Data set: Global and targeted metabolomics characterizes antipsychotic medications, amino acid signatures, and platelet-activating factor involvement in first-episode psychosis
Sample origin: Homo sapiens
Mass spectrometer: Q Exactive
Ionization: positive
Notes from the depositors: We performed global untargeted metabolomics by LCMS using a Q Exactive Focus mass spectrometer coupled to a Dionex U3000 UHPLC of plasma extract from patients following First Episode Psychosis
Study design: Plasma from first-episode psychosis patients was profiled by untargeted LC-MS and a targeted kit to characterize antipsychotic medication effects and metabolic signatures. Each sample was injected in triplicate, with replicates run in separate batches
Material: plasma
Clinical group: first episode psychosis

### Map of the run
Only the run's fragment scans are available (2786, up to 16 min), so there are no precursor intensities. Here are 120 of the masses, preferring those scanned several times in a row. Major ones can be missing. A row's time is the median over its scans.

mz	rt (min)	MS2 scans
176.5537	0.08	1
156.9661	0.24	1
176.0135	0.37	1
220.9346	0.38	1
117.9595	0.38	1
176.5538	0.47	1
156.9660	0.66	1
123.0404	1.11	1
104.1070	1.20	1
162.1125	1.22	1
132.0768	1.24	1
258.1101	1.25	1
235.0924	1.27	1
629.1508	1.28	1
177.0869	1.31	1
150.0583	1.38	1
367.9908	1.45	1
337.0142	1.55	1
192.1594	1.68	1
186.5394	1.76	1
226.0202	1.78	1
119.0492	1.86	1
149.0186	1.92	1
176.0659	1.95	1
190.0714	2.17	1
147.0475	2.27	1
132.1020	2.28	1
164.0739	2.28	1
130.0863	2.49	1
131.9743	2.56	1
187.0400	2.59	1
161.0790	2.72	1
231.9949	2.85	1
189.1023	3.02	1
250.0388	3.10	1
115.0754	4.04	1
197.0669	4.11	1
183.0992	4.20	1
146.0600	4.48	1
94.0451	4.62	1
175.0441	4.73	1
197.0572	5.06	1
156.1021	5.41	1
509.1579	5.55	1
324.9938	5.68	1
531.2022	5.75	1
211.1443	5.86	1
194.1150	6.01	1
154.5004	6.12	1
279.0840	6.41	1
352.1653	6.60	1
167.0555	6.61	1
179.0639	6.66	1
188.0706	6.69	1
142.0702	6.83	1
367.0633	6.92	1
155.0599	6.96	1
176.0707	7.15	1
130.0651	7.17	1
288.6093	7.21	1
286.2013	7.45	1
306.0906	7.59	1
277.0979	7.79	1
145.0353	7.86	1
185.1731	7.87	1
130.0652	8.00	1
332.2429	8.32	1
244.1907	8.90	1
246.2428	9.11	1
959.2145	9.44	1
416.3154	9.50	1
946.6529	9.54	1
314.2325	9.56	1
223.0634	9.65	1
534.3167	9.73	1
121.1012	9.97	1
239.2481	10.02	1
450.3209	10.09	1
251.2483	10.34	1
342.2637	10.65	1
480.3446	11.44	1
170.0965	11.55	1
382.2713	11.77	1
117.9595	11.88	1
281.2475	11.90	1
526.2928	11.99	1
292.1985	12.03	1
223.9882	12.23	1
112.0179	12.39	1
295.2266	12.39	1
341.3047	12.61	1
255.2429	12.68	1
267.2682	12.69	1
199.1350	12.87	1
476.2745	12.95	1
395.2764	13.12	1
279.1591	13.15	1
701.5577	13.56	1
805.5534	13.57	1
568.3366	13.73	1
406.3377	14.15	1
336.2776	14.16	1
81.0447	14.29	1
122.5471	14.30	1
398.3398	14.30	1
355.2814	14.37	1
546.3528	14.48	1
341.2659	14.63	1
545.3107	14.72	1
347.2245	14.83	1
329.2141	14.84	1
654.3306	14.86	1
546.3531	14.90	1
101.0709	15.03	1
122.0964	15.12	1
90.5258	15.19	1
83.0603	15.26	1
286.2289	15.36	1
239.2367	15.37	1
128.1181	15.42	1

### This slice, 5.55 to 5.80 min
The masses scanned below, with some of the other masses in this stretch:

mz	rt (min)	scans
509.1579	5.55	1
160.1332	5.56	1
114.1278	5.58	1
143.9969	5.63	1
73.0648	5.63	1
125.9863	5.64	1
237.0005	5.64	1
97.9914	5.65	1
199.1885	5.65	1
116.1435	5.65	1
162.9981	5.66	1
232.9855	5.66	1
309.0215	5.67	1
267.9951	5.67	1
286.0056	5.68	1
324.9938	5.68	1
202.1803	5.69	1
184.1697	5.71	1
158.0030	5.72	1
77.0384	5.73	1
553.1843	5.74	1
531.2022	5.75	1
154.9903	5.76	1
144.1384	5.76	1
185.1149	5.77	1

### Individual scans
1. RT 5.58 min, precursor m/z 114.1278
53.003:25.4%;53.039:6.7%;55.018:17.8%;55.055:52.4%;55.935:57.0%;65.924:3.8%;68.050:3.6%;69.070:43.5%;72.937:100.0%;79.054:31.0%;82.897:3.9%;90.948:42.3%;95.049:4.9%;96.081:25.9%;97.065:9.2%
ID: Ion formula C7H16N+; adduct and structure open.

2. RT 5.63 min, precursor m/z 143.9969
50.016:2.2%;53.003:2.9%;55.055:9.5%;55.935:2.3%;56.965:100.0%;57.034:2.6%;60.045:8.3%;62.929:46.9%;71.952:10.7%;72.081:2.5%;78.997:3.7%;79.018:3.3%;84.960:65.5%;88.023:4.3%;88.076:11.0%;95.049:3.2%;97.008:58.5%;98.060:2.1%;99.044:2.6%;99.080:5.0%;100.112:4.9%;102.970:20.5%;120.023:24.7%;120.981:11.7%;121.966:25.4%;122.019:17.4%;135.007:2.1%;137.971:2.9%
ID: No formula scored well. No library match.

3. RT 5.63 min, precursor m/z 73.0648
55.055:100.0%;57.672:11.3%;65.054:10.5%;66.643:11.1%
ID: Ion formula C4H9O+; adduct and structure open. Confidence 1.00.
Structure candidates for C4H8O [M+H]+, most likely first:
2-methylpropanal, CC(C)C=O: 0.14
Butanone, CCC(C)=O: 0.08
Butanal, CCCC=O: 0.04
not listed: 0.74
Assigned peaks:
55.055: C4H7+

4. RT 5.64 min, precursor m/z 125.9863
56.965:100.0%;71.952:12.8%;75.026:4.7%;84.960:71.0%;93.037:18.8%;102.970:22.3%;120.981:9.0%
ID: Likely inorganic or metal-containing ion. Confidence 0.80.

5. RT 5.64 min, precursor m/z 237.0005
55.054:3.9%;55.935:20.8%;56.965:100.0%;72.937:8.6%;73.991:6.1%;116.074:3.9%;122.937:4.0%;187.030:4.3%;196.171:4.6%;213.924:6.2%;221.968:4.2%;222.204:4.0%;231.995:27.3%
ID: Likely inorganic or metal-containing ion. Confidence 0.80.

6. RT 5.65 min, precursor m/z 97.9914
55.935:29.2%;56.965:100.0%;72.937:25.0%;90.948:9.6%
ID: Likely inorganic or metal-containing ion. Confidence 0.80.

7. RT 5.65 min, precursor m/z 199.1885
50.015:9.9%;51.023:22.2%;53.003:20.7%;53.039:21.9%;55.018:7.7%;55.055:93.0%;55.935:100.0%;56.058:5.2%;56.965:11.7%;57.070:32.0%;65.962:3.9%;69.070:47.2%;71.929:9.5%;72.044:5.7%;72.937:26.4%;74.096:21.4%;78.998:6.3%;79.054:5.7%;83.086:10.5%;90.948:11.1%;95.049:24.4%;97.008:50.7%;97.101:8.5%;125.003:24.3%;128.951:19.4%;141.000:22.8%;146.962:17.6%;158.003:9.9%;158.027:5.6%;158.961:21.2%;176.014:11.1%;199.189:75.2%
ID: By mass alone: 74.096 C4H12N+. No formula scored well. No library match.

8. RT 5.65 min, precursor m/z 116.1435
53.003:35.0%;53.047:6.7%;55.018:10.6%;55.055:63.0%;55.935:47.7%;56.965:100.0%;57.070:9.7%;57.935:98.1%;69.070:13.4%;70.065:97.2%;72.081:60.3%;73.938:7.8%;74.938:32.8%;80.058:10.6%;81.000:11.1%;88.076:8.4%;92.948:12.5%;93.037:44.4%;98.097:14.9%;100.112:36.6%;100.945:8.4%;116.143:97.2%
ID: By mass alone: 100.112 C6H14N+, 72.081 C4H10N+, 57.070 C4H9+. No formula scored well. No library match.

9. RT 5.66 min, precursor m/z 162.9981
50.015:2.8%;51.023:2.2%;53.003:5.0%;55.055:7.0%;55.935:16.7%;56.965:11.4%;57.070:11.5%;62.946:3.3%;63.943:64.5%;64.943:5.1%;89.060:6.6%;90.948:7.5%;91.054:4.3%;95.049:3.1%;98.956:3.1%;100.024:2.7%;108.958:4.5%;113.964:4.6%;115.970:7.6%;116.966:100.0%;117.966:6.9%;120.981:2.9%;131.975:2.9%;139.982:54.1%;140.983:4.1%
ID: Likely inorganic or metal-containing ion. Confidence 0.80.

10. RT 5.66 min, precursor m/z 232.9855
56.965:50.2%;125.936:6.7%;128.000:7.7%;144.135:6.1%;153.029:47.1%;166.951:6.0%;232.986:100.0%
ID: Losses from the precursor: SO3 to 153.029. By mass alone: 153.029 C6H5N2O3+. No formula scored well. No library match.

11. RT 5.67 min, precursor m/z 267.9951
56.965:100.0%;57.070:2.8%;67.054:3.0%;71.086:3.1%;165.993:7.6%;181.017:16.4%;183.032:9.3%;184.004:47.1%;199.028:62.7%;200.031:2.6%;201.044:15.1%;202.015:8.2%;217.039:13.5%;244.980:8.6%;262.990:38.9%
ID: Reads as calcium adduct ion (CaC9H10NO4S+). Confidence 0.78.

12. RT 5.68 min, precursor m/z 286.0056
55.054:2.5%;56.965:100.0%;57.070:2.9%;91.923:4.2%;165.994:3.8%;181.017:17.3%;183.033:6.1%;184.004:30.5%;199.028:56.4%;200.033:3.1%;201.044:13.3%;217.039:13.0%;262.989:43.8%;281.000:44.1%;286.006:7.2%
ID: Reads as calcium adduct ion (CaC9H12NO5S+). Confidence 0.69.

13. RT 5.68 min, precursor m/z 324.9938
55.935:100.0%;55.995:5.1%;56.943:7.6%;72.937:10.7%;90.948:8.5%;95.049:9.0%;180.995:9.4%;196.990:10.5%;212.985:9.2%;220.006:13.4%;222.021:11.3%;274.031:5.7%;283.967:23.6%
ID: Likely inorganic or metal-containing ion. Confidence 0.80.

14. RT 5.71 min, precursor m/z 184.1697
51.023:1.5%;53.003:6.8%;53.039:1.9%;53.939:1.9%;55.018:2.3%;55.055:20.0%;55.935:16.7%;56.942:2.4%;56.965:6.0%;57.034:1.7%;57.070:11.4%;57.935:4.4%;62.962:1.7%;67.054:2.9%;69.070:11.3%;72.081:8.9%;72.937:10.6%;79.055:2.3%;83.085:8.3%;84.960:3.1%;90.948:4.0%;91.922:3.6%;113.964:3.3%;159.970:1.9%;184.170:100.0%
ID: C11H22NO+; most likely C11H21NO as [M+H]+. No structure assigned. Confidence 0.72.
Structure candidates, most likely first:
azacyclododecan-2-one, O=C1CCCCCCCCCCN1 as [M+H]+: 0.12
11-aminoundecanoicacid, NCCCCCCCCCCC(=O)O as [M+H-H2O]+: 0.04
not listed: 0.84
Assigned peaks:
184.170: C11H22NO+ precursor
83.085: C6H11+
79.055: C6H7+
72.081: C4H10N+
69.070: C5H9+
67.054: C5H7+
57.070: C4H9+
57.034: C3H5O+
55.055: C4H7+
55.018: C3H3O+
53.039: C4H5+
53.003: C3HO+
51.023: C4H3+

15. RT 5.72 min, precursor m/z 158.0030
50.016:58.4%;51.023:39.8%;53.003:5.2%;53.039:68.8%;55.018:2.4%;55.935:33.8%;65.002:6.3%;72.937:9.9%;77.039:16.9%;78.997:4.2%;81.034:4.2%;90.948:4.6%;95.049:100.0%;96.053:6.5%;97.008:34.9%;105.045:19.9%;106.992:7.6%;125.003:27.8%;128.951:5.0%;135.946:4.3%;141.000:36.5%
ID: No formula scored well. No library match.

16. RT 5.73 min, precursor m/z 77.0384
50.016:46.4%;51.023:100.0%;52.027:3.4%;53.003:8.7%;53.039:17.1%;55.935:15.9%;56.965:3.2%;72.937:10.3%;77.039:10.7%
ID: Best ion formula, uncertain: C6H5+. Confidence 0.67.
Structure candidates for C6H6O [M+H-H2O]+, most likely first:
Phenol, Oc1ccccc1: 0.40
not listed: 0.60
Assigned peaks:
77.039: C6H5+ precursor
51.023: C4H3+
50.016: C4H2+•

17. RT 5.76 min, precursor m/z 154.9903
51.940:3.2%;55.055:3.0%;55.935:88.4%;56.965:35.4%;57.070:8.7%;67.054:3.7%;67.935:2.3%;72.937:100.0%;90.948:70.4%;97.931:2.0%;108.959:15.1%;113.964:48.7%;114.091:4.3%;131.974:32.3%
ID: Likely inorganic or metal-containing ion. Confidence 0.80.

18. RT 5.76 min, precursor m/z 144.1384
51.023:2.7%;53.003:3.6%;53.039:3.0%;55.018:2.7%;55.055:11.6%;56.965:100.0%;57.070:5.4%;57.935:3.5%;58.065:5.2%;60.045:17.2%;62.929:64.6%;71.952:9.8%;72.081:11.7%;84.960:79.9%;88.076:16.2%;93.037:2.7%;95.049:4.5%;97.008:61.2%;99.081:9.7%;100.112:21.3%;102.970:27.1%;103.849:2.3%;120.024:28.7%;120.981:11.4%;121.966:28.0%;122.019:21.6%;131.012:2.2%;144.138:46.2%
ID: C8H18NO+; most likely C8H17NO as [M+H]+. No structure assigned. Much of the strong signal is not assigned to this ion.

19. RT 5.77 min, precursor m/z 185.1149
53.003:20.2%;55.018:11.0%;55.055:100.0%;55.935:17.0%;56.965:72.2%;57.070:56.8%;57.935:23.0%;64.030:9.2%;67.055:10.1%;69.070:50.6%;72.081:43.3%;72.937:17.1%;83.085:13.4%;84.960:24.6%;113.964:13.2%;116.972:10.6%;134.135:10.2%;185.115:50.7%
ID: By mass alone: 57.070 C4H9+. No formula scored well. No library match.

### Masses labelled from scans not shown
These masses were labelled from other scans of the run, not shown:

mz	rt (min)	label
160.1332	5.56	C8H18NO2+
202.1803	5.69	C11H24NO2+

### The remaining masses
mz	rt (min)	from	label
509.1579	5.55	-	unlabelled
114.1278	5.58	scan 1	probably C7H16N+
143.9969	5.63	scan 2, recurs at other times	unlabelled (perhaps background, or a peak's tail)
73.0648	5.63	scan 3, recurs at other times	C4H9O+ (perhaps background, or a peak's tail)
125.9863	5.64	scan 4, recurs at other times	probably an inorganic or metal-containing ion (perhaps background, or a peak's tail)
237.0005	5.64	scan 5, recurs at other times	probably an inorganic or metal-containing ion (perhaps background, or a peak's tail)
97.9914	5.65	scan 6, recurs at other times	probably an inorganic or metal-containing ion (perhaps background, or a peak's tail)
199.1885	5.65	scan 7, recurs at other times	unlabelled (perhaps background, or a peak's tail)
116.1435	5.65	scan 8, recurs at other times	unlabelled (perhaps background, or a peak's tail)
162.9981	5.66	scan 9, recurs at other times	probably an inorganic or metal-containing ion (perhaps background, or a peak's tail)
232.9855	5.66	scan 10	unlabelled
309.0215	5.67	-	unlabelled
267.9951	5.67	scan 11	probably a calcium adduct ion
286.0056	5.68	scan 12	probably a calcium adduct ion
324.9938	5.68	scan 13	probably an inorganic or metal-containing ion
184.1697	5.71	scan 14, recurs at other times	probably C11H21NO [M+H]+ (perhaps background, or a peak's tail)
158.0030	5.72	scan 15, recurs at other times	unlabelled (perhaps background, or a peak's tail)
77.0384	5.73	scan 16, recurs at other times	tentatively C6H5+ (perhaps background, or a peak's tail)
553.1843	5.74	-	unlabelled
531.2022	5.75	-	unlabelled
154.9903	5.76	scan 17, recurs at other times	probably an inorganic or metal-containing ion (perhaps background, or a peak's tail)
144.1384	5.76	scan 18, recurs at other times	probably C8H17NO [M+H]+ (the spectrum may be mixed) (perhaps background, or a peak's tail)
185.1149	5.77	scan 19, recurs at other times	unlabelled (perhaps background, or a peak's tail)